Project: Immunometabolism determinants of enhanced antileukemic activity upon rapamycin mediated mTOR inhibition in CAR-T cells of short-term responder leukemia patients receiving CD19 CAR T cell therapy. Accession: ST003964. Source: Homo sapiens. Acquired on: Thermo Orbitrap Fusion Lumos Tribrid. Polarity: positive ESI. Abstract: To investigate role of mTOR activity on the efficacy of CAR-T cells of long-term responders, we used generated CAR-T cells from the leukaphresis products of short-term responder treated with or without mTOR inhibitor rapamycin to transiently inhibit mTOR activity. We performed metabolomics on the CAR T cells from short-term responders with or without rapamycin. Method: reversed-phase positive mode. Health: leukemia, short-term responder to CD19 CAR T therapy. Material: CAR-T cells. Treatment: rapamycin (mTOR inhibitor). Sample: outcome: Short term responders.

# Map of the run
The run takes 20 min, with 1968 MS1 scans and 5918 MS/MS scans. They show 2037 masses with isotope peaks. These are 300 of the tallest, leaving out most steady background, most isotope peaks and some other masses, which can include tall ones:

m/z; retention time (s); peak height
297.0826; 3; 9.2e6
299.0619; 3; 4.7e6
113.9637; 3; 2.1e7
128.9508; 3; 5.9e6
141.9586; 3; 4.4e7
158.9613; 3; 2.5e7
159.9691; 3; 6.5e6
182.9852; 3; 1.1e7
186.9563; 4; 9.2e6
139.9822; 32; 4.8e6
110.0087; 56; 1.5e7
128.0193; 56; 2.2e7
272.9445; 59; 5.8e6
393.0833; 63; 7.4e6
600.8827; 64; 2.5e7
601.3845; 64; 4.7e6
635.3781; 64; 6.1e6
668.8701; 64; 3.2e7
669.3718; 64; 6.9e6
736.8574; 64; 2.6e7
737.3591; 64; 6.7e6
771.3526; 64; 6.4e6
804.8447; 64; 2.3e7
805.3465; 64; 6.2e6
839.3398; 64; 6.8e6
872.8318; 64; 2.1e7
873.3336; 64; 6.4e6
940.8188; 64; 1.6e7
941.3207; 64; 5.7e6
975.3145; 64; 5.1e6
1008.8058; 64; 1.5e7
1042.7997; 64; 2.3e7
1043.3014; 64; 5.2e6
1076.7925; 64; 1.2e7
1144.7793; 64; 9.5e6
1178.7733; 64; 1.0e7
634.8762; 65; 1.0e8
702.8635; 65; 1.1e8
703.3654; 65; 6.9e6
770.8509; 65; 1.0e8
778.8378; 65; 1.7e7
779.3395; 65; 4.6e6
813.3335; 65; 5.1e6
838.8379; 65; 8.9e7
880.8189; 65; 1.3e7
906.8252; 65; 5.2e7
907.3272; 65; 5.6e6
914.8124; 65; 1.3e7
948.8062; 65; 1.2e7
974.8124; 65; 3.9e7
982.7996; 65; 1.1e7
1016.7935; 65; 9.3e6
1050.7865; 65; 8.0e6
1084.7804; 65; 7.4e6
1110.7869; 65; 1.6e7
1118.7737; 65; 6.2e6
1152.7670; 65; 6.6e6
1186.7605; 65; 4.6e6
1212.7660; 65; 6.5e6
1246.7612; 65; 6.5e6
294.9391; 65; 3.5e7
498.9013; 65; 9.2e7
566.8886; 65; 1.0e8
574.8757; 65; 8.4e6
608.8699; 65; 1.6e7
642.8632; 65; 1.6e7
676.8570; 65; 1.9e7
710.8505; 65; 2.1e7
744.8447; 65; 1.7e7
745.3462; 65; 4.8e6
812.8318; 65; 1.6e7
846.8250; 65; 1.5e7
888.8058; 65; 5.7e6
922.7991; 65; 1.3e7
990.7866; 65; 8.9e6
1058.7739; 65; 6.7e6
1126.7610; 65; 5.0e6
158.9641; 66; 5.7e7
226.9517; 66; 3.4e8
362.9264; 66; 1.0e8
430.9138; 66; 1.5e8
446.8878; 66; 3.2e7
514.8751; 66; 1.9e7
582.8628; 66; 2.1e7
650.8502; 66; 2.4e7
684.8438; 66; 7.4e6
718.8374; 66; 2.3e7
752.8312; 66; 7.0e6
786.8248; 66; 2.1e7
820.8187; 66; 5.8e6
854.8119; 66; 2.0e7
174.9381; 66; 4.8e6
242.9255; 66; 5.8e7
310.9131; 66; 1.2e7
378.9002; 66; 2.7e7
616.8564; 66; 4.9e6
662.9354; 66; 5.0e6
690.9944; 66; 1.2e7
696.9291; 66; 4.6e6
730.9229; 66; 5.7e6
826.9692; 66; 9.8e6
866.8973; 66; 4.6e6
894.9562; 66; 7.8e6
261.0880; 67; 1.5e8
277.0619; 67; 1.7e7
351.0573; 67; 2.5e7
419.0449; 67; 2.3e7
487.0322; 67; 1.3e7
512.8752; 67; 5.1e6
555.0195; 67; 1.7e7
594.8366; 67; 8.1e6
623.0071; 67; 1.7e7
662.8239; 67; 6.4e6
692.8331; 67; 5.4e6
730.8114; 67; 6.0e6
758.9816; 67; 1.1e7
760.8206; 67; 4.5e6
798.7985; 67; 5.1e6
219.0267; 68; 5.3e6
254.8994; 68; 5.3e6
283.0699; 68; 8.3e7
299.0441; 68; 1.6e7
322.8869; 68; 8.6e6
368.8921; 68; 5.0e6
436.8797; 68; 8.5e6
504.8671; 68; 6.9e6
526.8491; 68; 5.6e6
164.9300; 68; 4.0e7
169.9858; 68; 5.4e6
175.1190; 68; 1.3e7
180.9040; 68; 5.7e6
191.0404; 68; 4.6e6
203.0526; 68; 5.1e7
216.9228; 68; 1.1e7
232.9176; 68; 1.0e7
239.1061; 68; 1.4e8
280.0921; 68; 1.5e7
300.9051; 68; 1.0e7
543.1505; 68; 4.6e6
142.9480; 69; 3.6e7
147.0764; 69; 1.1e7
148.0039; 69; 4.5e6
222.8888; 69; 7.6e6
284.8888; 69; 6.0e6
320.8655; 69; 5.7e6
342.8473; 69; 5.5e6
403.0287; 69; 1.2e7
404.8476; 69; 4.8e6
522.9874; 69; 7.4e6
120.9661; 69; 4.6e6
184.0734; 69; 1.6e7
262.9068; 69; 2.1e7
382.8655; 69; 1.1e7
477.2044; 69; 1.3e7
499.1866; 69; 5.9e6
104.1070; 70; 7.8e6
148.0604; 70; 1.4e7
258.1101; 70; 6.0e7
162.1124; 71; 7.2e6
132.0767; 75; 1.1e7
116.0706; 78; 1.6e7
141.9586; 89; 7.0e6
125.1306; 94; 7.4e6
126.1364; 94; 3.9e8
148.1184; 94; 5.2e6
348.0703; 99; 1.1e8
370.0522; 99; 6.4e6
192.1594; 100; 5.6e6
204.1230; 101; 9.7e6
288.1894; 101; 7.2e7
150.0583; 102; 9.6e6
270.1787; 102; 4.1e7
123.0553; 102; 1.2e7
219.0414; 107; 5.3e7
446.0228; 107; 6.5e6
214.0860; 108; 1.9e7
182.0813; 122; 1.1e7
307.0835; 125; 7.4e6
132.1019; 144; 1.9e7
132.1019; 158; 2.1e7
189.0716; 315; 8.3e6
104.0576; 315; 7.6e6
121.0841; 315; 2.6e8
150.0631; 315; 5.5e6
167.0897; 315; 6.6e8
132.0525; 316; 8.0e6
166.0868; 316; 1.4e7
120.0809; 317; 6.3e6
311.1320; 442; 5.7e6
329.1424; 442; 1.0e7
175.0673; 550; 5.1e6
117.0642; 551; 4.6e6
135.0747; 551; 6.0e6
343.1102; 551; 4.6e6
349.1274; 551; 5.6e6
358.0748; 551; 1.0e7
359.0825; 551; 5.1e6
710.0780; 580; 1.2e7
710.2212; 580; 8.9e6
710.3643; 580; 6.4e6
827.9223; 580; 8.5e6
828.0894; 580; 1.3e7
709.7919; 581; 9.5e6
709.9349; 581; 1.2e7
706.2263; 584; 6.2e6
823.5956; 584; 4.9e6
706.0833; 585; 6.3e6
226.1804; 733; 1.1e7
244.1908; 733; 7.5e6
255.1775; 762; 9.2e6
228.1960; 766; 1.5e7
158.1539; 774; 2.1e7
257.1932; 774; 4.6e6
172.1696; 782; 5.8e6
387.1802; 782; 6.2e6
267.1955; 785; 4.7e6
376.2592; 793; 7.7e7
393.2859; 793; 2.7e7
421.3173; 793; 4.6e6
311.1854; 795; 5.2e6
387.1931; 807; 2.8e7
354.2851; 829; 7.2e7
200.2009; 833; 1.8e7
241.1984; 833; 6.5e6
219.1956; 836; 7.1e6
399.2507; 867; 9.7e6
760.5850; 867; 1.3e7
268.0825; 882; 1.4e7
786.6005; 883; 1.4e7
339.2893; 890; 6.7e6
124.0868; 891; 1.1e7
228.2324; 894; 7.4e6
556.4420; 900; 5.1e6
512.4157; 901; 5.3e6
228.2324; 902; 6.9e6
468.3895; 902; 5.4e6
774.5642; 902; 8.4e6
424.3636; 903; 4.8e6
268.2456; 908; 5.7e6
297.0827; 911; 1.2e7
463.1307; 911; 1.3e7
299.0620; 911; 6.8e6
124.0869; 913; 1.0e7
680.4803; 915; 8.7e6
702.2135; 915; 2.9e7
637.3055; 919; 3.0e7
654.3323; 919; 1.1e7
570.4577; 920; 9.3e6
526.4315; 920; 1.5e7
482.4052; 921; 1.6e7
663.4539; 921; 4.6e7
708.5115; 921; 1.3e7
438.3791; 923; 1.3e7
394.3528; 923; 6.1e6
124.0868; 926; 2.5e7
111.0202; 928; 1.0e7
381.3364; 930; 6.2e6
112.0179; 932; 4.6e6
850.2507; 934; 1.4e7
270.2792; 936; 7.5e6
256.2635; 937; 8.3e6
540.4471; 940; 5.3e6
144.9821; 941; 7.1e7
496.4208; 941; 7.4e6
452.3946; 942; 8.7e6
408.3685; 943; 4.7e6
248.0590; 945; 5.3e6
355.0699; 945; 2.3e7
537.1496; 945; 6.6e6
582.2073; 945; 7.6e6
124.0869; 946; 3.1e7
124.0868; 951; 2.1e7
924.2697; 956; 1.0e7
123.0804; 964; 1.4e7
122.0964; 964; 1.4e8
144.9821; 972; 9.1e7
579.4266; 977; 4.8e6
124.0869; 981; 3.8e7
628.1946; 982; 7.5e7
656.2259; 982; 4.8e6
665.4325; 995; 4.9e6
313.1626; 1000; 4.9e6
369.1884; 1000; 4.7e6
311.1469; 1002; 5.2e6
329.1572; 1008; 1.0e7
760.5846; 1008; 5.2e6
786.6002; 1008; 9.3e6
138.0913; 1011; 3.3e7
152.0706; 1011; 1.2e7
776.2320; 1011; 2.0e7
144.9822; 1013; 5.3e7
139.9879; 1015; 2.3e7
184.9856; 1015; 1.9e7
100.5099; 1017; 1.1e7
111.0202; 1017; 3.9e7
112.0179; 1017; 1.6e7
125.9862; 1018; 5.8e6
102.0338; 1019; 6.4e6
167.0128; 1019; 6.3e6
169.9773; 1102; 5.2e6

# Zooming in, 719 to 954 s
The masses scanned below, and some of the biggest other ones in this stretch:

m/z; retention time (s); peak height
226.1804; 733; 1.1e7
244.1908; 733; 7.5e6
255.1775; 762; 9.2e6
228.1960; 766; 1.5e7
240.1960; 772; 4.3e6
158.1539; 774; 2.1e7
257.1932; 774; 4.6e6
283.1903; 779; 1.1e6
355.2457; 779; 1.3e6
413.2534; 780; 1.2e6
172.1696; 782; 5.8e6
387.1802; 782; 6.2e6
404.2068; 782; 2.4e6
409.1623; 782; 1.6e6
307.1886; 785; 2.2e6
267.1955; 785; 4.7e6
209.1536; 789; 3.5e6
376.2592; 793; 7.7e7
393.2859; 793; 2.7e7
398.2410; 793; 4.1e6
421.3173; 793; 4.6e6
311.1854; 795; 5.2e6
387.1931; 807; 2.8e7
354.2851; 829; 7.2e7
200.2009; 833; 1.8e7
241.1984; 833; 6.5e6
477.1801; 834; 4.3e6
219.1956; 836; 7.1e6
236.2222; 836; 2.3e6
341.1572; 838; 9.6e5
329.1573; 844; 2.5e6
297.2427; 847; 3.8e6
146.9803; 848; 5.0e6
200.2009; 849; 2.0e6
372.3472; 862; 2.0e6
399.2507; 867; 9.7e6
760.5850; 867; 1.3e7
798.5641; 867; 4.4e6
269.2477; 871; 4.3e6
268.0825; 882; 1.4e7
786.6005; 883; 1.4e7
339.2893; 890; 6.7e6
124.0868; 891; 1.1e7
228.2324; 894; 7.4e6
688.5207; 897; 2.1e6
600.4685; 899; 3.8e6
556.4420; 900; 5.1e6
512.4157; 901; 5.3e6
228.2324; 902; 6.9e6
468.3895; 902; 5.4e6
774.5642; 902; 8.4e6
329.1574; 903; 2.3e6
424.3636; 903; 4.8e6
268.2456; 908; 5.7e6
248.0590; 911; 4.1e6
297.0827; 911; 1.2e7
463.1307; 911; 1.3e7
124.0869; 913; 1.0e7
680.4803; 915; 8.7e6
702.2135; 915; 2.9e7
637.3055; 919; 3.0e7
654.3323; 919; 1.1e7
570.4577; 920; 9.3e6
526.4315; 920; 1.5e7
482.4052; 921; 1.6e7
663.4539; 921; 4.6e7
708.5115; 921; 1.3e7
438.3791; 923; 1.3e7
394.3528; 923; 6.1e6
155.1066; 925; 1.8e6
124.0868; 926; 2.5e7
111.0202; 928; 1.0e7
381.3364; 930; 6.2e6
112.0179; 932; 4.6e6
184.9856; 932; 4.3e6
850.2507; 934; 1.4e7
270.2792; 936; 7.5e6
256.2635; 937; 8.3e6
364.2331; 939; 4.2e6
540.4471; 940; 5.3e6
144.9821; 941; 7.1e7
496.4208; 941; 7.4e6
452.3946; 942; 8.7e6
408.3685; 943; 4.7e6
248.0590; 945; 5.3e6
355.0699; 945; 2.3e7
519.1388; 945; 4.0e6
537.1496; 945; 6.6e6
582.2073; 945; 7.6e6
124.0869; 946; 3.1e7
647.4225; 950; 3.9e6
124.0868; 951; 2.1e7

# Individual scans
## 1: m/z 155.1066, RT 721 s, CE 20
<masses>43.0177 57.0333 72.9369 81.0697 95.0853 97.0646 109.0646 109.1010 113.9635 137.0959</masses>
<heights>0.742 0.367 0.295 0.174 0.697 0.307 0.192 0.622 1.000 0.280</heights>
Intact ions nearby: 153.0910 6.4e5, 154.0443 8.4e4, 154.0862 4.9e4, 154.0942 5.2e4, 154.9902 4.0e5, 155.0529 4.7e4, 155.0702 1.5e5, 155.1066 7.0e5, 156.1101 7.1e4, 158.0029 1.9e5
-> Precursor loses H2O to 137.0959, CH2O2 to 109.1010, C2H6O to 109.0646, C2H4O2 to 95.0853. Ion C9H15O2+, likely [M+H]+ of C9H14O2; structure open. Estimated probability 0.85.

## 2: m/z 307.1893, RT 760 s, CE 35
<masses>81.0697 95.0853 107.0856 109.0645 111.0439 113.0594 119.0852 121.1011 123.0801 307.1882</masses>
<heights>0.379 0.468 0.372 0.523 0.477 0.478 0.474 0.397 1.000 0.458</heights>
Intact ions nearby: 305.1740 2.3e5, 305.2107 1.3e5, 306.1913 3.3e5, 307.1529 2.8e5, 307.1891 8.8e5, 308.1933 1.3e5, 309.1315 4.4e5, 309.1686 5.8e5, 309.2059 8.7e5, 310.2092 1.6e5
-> Fragments with one fitting formula: 123.0801 C8H11O+, 119.0852 C9H11+, 113.0594 C6H9O2+, 111.0439 C6H7O2+, 109.0645 C7H9O+. No confident formula. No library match. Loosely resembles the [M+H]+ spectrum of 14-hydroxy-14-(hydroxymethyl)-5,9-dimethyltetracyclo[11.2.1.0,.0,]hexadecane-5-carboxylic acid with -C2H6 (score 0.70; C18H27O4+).

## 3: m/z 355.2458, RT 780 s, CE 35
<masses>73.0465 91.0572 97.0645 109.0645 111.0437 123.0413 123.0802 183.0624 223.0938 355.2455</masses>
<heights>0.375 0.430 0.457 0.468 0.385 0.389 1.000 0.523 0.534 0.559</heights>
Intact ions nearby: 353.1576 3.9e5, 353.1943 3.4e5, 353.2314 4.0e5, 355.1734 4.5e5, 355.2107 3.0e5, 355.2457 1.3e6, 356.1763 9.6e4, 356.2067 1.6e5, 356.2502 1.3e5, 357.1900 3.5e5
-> Fragments with one fitting formula: 123.0802 C8H11O+, 111.0437 C6H7O2+, 109.0645 C7H9O+, 97.0645 C6H9O+. Tentative formulas, best first: C18H36NaO5+, score 0.17. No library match.

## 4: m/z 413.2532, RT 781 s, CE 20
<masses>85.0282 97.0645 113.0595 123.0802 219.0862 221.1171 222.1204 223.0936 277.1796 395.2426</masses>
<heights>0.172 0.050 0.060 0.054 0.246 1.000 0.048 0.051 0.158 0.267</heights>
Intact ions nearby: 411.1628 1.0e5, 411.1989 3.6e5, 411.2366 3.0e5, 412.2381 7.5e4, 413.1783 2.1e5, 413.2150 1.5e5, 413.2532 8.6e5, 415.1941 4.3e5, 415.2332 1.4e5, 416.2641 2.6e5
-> Tentative composition C22H37O7+. Estimated probability 0.61.

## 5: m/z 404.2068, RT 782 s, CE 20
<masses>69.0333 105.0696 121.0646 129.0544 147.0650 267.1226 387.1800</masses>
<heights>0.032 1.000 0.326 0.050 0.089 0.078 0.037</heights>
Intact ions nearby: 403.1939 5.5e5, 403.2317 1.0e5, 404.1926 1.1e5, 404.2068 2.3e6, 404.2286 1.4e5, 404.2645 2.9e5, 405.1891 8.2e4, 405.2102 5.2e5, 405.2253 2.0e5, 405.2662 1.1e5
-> Fragments: 267.1226 C14H19O5+, 147.0650 C6H11O4+, 129.0544 C6H9O3+, 121.0646 C8H9O+, 105.0696 C8H9+. Ion C22H30NO6+, likely [M+NH4]+ of C22H26O6; structure open. Estimated probability 0.96.
Chance of each structure for C22H26O6 [M+NH4]+:
Cc1ccc(C2OC3COC(c4ccc(C)cc4)OC3C(C(O)CO)O2)cc1 0.47
Cc1ccc(C2OCC(C(O)C(O)C3COC(c4ccc(C)cc4)O3)O2)cc1 0.09
Cc1ccccc1C1OC2COC(c3ccccc3C)OC2C(C(O)CO)O1 0.04
Cc1ccc(C2OCC(C3OC(c4ccc(C)cc4)OC3C(O)CO)O2)cc1 0.03
other 0.37

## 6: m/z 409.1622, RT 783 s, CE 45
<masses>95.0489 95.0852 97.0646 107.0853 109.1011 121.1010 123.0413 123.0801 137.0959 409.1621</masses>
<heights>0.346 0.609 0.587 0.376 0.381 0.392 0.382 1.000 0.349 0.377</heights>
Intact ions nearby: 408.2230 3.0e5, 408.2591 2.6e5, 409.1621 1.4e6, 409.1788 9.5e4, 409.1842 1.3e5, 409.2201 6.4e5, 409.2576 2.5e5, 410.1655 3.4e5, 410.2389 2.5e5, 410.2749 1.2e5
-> Appears at about the same time as scan 5, and together they fit one molecule, C22H26O6, as [M+NH4]+ there and [M+Na]+ here. So this ion is probably C22H26NaO6+.

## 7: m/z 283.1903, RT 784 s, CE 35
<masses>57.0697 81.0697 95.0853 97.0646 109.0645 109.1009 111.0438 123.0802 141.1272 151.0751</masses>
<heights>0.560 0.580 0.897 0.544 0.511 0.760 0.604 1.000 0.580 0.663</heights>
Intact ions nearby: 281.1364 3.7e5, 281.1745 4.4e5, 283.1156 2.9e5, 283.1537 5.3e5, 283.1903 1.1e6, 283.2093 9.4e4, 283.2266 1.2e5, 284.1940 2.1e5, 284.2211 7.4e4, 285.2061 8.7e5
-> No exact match. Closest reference: Sterebin A, CC(=O)C=CC1C(C)(O)C(O)C(O)C2C(C)(C)CCCC21C ([M+H]+ 311.2217), shifted by -28.0313 (-C2H4). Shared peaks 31, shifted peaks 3. That gives C16H26O4 ([M+H]+). The formula is firmer than the structure.

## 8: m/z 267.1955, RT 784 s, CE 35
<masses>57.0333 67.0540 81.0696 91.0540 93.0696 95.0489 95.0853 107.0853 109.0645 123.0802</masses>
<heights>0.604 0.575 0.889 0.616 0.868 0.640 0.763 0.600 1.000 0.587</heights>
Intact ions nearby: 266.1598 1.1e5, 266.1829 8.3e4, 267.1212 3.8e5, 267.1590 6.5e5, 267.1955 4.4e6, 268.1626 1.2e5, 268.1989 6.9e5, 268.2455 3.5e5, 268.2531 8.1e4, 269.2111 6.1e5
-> The ion is C16H27O3+. Estimated probability 1.00.

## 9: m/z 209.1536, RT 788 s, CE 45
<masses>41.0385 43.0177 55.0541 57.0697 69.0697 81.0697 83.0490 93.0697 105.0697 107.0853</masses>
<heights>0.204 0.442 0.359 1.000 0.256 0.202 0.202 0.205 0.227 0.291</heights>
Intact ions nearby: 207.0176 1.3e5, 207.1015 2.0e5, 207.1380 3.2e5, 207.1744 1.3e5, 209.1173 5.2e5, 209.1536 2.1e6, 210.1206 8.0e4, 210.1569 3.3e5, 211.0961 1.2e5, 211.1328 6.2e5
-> Peaks explained: 107.0853 C8H11+, 57.0697 C4H9+, 55.0541 C4H7+, 43.0177 C2H3O+. Ion C13H21O2+, likely [M+H]+ of C13H20O2; structure open. Estimated probability 0.87.

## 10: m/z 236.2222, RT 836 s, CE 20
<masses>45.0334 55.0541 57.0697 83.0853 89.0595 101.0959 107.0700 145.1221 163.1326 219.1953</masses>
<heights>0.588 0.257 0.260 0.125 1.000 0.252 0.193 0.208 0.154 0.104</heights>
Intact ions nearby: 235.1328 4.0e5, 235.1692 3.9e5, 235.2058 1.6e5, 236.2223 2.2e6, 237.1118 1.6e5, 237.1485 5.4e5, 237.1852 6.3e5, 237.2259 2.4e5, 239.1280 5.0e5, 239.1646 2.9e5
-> Precursor loses NH3 to 219.1953. [M+NH4]+ of C12H26O3, probably 1-[2-(2-butoxyethoxy)ethoxy]butane, CCCCOCCOCCOCCCC. Estimated probability 0.74.
Chance of each structure for C12H26O3 [M+NH4]+:
1-[2-(2-butoxyethoxy)ethoxy]butane, CCCCOCCOCCOCCCC 0.74
other 0.26

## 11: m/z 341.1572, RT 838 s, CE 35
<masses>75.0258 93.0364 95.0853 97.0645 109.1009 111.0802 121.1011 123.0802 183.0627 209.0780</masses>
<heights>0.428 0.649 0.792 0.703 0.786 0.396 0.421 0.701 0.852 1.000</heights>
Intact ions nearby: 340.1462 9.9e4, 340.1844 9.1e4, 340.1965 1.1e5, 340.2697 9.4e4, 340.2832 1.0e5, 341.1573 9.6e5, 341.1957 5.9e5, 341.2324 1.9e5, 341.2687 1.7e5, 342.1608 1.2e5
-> Ion C15H26NaO7+, likely [M+Na]+ of C15H26O7; structure open. Another ion of the same compound would help confirm this. Estimated probability 0.81. The spectrum may be mixed.

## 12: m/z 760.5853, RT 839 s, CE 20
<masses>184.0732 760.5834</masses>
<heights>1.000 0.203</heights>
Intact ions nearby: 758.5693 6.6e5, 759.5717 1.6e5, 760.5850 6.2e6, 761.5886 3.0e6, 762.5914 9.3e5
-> Ion C42H83NO8P+, likely [M+H]+ of C42H82NO8P; structure open. Estimated probability 0.87. Class: Glycerophospholipids. This scan alone may not settle the call.

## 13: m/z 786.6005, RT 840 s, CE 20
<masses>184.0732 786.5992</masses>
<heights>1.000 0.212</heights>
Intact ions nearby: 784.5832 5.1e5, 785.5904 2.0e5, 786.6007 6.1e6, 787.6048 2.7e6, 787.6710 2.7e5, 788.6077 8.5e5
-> Tentative composition C44H85NO8P+. Estimated probability 0.84. Class: Glycerophospholipids.

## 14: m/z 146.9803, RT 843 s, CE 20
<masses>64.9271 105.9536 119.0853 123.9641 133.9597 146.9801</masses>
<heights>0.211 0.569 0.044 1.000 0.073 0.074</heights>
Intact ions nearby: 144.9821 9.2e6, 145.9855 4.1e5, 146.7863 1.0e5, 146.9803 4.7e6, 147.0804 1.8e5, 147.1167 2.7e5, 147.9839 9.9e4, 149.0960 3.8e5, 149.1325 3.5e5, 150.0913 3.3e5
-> Reads as inorganic or metal-containing ion. Estimated probability 0.80.

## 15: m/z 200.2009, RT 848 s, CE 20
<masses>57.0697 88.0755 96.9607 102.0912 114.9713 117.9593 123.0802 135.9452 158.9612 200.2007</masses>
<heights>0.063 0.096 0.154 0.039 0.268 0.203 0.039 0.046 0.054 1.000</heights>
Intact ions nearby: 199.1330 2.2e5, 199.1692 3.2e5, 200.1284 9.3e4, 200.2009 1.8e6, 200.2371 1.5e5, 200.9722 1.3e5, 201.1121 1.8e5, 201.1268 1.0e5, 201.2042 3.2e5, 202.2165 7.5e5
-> Fragments: 102.0912 C5H12NO+, 88.0755 C4H10NO+, 57.0697 C4H9+. Ion C12H26NO+, likely [M+H]+ of C12H25NO; structure open.

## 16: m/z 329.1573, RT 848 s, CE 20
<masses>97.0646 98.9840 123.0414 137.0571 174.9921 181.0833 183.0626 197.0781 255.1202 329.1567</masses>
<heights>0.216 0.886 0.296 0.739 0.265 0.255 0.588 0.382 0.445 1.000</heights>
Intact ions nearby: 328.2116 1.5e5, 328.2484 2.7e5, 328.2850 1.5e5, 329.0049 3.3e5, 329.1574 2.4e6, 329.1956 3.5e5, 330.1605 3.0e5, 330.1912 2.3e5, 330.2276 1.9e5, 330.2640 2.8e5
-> Ion C14H26NaO7+, likely [M+Na]+ of C14H26O7; structure open. This scan alone may not settle the call. Estimated probability 0.76.

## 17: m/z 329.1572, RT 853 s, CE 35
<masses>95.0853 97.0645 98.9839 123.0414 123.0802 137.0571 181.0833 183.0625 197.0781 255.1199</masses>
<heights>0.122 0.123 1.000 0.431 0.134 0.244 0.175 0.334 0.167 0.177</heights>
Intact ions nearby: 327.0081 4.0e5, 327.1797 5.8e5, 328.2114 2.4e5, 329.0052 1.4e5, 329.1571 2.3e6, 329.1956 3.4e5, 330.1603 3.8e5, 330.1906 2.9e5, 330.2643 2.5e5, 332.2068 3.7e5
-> Ion C14H26NaO7+, likely [M+Na]+ of C14H26O7; structure open. This scan alone may not settle the call. Estimated probability 0.76.

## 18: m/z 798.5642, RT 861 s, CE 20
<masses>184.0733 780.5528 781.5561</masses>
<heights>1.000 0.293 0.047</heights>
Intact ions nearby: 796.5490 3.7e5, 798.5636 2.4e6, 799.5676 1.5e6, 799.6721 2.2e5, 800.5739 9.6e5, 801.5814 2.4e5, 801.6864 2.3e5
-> Lipid PC 36:4;O (C44H80NO9P, [M+H]+); chains and positions are not fixed. Estimated probability 0.94.

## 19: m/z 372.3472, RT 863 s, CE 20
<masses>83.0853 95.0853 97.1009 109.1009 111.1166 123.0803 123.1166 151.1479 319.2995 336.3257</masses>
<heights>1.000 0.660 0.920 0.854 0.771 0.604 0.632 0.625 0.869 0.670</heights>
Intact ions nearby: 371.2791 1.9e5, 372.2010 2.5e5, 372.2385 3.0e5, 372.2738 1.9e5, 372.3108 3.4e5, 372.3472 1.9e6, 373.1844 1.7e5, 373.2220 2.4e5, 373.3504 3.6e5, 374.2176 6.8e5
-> Tentative composition C22H46NO3+. Estimated probability 0.70.

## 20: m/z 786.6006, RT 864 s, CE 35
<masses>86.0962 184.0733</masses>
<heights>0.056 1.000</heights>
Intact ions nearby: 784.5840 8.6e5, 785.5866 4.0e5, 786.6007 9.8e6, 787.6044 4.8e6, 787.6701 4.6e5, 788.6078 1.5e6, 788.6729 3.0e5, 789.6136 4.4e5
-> Assigned product ions: 184.0733 C5H15NO4P+, 86.0962 C5H12N+. The ion is C44H85NO8P+. Estimated probability 1.00.

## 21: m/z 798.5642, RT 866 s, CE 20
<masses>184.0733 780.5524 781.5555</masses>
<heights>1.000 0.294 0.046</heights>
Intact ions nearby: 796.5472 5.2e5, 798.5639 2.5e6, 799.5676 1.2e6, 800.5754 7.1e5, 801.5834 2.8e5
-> Lipid PC 36:4;O (C44H80NO9P, [M+H]+); chains and positions are not fixed. Estimated probability 0.94.

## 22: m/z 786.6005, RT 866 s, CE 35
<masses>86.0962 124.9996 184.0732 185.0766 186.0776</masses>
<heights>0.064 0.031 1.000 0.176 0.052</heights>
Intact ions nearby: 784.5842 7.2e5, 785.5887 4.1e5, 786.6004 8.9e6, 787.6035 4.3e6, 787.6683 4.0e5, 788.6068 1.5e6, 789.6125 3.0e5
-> Level 3: PC 36:2 | C44H84NO8P | [M+H]+.

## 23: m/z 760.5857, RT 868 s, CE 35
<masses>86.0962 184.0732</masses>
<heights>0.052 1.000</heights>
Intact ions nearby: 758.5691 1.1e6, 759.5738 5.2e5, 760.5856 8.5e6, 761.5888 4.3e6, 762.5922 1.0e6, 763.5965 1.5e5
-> Ion C42H83NO8P+, likely [M+H]+ of C42H82NO8P; structure open. Estimated probability 0.94. Class: Glycerophospholipids.

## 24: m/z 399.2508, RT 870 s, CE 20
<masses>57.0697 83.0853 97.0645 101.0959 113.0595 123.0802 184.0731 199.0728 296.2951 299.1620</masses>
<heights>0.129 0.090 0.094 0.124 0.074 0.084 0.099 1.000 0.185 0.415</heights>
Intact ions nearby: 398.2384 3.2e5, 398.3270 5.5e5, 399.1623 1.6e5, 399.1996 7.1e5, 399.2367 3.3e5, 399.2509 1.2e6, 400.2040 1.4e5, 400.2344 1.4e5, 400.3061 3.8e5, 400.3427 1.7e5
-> C18H39O7P, [M+H]+: Tri(butoxyethyl)phosphate or an isomer (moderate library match). CCCCOCCOP(=O)(OCCOCCCC)OCCOCCCC. Class: Organic phosphoric acids and derivatives.

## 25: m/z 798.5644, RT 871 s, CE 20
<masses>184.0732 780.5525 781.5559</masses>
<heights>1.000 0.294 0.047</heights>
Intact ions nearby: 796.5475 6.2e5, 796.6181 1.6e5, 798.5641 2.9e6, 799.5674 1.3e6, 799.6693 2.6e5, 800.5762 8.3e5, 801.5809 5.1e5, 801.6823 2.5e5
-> Lipid PC 36:4;O (C44H80NO9P, [M+H]+); chains and positions are not fixed. Estimated probability 0.94.

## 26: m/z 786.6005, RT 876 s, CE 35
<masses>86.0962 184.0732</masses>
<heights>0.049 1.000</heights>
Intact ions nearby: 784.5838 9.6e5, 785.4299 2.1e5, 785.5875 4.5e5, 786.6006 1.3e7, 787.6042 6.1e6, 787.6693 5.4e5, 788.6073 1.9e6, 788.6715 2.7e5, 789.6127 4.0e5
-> Fragments: 184.0732 C5H15NO4P+, 86.0962 C5H12N+. The ion is C44H85NO8P+. Estimated probability 1.00. Class: Glycerophospholipids.

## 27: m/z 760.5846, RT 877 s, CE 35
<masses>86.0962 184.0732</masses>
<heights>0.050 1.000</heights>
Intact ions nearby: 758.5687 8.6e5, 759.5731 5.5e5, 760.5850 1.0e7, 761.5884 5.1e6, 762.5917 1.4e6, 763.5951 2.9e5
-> Peaks explained: 184.0732 C5H15NO4P+, 86.0962 C5H12N+. Ion C42H83NO8P+, likely [M+H]+ of C42H82NO8P; structure open. Estimated probability 0.94. Class: Glycerophospholipids.

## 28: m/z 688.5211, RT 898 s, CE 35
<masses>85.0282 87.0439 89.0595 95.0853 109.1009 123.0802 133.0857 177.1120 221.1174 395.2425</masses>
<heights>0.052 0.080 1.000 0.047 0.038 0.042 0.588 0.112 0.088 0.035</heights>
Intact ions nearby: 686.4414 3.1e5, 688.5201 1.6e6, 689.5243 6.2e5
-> Assigned ions: 133.0857 C6H13O3+, 89.0595 C4H9O2+. Ion C34H74NO12+, likely [M+NH4]+ of C34H70O12; structure open. Estimated probability 0.84.
Chance of each structure for C34H70O12 [M+NH4]+:
CCCCCCCCCCCCOCCOCCOCCOCCOCCOCCOCCOCCOCCOCCOCCO 0.36
CCCCCCCCCCC(C)OCCOCCOCCOCCOCCOCCOCCOCCOCCOCCOCCO (in silico) 0.04
other 0.60

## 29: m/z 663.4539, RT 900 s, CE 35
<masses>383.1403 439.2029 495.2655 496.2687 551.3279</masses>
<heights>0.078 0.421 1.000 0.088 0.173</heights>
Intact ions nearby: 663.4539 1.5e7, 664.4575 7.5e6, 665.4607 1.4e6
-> Fragments: 495.2655 C30H40O4P+, 439.2029 C26H32O4P+. [M+H]+ of C42H63O4P, probably Tris(2,4-di-tert-butylphenyl)phosphate, CC(C)(C)c1ccc(OP(=O)(Oc2ccc(C(C)(C)C)cc2C(C)(C)C)Oc2ccc(C(C)(C)C)cc2C(C)(C)C)c(C(C)(C)C)c1. Estimated probability 0.82.
Chance of each structure for C42H63O4P [M+H]+:
Tris(2,4-di-tert-butylphenyl)phosphate, CC(C)(C)c1ccc(OP(=O)(Oc2ccc(C(C)(C)C)cc2C(C)(C)C)Oc2ccc(C(C)(C)C)cc2C(C)(C)C)c(C(C)(C)C)c1 0.82
other 0.18

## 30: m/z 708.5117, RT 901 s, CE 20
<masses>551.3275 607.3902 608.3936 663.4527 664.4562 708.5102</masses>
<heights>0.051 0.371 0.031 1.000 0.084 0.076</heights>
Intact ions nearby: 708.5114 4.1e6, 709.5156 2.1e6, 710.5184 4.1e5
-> Precursor loses C2H7N to 663.4527. Tentative formulas, best first: C44H71NO4P+, score 0.26. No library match.

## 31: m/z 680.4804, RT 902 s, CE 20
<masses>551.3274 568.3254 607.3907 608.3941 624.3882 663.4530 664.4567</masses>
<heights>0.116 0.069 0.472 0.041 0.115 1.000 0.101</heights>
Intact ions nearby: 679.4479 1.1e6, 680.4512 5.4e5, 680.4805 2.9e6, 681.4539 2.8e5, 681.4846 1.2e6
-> Precursor loses NH3 to 663.4530. Tentatively Tris(2,4-di-tert-butylphenyl)phosphate, CC(C)(C)c1ccc(OP(=O)(Oc2ccc(C(C)(C)C)cc2C(C)(C)C)Oc2ccc(C(C)(C)C)cc2C(C)(C)C)c(C(C)(C)C)c1 (C42H63O4P, [M+NH4]+). Another ion of the same compound would help confirm this. Estimated probability 0.51.

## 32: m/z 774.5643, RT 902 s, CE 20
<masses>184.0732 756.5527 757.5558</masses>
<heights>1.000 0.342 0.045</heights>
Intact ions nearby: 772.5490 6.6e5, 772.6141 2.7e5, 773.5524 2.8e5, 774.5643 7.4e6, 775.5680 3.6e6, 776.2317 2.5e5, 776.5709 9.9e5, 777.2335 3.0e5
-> Precursor loses H2O to 756.5527. Fragments: 756.5527 C42H79NO8P+, 184.0732 C5H15NO4P+. Ion C42H81NO9P+, likely [M+H]+ of C42H80NO9P; structure open. Estimated probability 0.79. Class: Glycerophospholipids.

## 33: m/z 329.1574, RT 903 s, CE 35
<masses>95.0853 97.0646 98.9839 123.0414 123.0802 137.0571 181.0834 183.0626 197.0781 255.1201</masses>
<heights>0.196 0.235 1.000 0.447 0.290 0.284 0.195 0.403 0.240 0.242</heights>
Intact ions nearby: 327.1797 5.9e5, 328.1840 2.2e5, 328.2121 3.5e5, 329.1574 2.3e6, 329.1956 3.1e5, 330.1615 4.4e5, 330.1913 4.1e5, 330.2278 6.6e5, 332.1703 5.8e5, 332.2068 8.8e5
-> Tentative composition C14H26NaO7+. The call may need more than this one scan. Estimated probability 0.53.

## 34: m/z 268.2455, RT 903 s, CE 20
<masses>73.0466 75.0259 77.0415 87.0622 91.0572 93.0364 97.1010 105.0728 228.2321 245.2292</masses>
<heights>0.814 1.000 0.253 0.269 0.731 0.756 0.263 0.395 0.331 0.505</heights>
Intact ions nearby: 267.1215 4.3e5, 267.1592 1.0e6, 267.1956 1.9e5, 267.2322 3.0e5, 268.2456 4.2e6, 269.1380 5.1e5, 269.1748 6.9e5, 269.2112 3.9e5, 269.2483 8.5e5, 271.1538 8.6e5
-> No confident formula. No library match.

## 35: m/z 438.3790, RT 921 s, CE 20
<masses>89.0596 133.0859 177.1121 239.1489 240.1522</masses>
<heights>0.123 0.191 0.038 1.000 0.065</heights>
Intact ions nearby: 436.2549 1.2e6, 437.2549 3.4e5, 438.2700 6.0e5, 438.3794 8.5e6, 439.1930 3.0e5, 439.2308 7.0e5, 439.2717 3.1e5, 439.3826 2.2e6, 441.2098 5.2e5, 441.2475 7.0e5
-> Ion C23H52NO6+, likely [M+NH4]+ of C23H48O6; structure open. Estimated probability 0.94. Class: Organooxygen compounds.
Chance of each structure for C23H48O6 [M+NH4]+:
2-[2-[2-[2-(2-tridecoxyethoxy)ethoxy]ethoxy]ethoxy]ethanol, CCCCCCCCCCCCCOCCOCCOCCOCCOCCO 0.16
CCCCCCCCCCCC(C)OCCOCCOCCOCCOCCO (in silico) 0.12
other 0.72

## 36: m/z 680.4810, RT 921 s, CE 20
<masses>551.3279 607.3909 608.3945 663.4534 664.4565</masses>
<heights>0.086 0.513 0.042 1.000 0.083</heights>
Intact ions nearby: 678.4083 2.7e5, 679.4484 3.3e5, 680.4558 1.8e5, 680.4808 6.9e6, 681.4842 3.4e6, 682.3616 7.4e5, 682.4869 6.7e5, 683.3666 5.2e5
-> The ion is C42H67NO4P+. Another ion of the same compound would help confirm this. Estimated probability 0.95.

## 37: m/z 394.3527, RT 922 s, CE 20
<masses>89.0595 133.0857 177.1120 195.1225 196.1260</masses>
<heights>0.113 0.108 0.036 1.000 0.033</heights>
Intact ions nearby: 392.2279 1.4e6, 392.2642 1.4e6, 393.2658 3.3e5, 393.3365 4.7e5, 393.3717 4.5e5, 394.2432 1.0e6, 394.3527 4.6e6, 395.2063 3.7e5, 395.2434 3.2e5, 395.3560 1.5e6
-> Ion C21H48NO5+, likely [M+NH4]+ of C21H44O5; structure open. Estimated probability 0.95. Class: Organooxygen compounds.
Chance of each structure for C21H44O5 [M+NH4]+:
2-[2-[2-(2-tridecoxyethoxy)ethoxy]ethoxy]ethanol, CCCCCCCCCCCCCOCCOCCOCCOCCO 0.43
2-[2-[2-(2-tridecan-7-yloxyethoxy)ethoxy]ethoxy]ethanol, CCCCCCC(CCCCCC)OCCOCCOCCOCCO 0.03
CCCCCCCCCCCC(C)OCCOCCOCCOCCO (in silico) 0.03
other 0.51

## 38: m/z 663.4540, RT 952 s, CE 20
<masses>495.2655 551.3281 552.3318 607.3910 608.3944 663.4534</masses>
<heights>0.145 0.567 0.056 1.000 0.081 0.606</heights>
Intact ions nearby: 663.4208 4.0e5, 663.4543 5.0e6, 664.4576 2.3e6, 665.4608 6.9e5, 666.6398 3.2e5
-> C42H63O4P, [M+H]+: Tris(2,4-di-tert-butylphenyl)phosphate or an isomer (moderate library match). CC(C)(C)c1ccc(OP(=O)(Oc2ccc(C(C)(C)C)cc2C(C)(C)C)Oc2ccc(C(C)(C)C)cc2C(C)(C)C)c(C(C)(C)C)c1

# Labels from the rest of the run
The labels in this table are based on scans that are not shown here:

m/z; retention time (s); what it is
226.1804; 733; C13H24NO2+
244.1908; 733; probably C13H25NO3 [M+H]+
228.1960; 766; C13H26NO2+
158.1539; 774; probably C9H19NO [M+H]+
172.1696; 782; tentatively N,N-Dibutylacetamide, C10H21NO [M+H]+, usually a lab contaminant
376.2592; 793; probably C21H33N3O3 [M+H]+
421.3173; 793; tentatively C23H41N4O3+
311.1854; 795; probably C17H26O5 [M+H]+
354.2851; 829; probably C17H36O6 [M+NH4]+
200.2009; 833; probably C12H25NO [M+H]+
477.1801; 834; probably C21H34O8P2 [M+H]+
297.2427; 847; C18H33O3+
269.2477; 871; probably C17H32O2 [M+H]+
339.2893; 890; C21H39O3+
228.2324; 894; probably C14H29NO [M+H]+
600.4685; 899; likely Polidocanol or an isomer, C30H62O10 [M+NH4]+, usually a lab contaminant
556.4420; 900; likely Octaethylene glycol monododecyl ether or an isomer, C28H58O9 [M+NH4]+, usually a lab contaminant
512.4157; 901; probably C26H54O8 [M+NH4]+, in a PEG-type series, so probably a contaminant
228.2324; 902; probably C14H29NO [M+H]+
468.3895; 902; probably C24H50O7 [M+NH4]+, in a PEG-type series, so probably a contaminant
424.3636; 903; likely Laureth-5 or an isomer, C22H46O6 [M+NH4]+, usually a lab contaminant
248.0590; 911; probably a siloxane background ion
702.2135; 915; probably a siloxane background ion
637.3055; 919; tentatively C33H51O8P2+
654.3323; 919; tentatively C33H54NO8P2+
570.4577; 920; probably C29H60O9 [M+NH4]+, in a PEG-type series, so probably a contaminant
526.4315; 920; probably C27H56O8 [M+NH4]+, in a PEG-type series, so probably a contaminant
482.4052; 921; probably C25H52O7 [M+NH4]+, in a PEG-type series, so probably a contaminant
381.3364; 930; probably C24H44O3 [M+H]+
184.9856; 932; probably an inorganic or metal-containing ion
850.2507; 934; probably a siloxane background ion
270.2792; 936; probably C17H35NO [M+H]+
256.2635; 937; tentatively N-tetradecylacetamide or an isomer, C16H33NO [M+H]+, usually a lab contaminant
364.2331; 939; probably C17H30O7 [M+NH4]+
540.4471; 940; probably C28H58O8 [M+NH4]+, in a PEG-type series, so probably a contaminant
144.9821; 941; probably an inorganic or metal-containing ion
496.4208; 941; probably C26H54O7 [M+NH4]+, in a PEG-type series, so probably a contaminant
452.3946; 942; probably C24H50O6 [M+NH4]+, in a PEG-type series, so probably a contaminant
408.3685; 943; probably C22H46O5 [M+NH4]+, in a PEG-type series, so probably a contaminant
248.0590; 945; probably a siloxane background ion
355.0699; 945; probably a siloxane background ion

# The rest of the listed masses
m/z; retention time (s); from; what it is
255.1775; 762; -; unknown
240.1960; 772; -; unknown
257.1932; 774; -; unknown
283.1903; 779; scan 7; probably C16H26O4 [M+H]+
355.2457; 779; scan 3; unknown
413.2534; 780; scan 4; tentatively C22H37O7+
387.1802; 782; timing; probably [M+H]+ of the molecule that gives 404.2068 (C22H26O6)
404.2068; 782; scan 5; probably C22H26O6 [M+NH4]+
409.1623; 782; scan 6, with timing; probably [M+Na]+ of the molecule that gives 404.2068 (C22H26O6)
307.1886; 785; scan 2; unknown
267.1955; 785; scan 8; C16H27O3+
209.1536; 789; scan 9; probably C13H20O2 [M+H]+
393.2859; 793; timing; probably [M+NH4]+ of the molecule that gives 376.2592 (C21H33N3O3)
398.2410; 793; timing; probably [M+Na]+ of the molecule that gives 376.2592 (C21H33N3O3)
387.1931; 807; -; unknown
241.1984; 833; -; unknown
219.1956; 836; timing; probably [M+H]+ of the molecule that gives 236.2222 (likely 1-[2-(2-butoxyethoxy)ethoxy]butane), usually a lab contaminant
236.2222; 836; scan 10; likely 1-[2-(2-butoxyethoxy)ethoxy]butane, C12H26O3 [M+NH4]+, usually a lab contaminant
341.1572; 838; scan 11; probably C15H26O7 [M+Na]+ (the spectrum may be mixed)
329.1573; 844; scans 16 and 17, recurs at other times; probably C14H26O7 [M+Na]+ (perhaps background, or a peak's tail)
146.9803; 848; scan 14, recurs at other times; probably an inorganic or metal-containing ion (perhaps background, or a peak's tail)
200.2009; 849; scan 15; probably C12H25NO [M+H]+
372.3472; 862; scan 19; tentatively C22H46NO3+
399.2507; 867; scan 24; tentatively Tri(butoxyethyl)phosphate or an isomer, C18H39O7P [M+H]+, usually a lab contaminant
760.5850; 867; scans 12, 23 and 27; probably C42H82NO8P [M+H]+
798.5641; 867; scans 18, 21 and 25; PC 36:4;O, C44H80NO9P [M+H]+
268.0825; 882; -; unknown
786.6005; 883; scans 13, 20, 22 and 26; PC 36:2, C44H84NO8P [M+H]+
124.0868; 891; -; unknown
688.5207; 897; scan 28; probably C34H70O12 [M+NH4]+, in a PEG-type series, so probably a contaminant
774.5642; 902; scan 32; probably C42H80NO9P [M+H]+
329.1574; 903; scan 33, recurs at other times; tentatively C14H26NaO7+ (perhaps background, or a peak's tail)
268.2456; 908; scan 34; unknown
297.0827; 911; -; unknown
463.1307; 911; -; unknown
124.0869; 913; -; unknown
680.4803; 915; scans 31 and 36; tentatively Tris(2,4-di-tert-butylphenyl)phosphate, C42H63O4P [M+NH4]+, usually a lab contaminant
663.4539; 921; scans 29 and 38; likely Tris(2,4-di-tert-butylphenyl)phosphate, C42H63O4P [M+H]+, usually a lab contaminant
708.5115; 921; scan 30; unknown
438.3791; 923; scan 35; probably C23H48O6 [M+NH4]+, in a PEG-type series, so probably a contaminant
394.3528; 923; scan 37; probably C21H44O5 [M+NH4]+, in a PEG-type series, so probably a contaminant
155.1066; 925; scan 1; probably C9H14O2 [M+H]+
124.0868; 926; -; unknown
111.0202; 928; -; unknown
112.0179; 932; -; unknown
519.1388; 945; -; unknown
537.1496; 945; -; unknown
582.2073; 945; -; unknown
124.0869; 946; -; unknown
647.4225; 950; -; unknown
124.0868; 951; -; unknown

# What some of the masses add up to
- At 782 s, 3 masses probably come from one molecule, C22H26O6: 404.2068 [M+NH4]+, 387.1802 [M+H]+ and 409.1623 [M+Na]+.
- At 793 s, 3 masses probably come from one molecule, C21H33N3O3: 376.2592 [M+H]+, 398.2410 [M+Na]+ and 393.2859 [M+NH4]+.
- At 836 s, 2 masses probably come from one molecule, likely 1-[2-(2-butoxyethoxy)ethoxy]butane (C12H26O3), usually a lab contaminant: 236.2222 [M+NH4]+ and 219.1956 [M+H]+.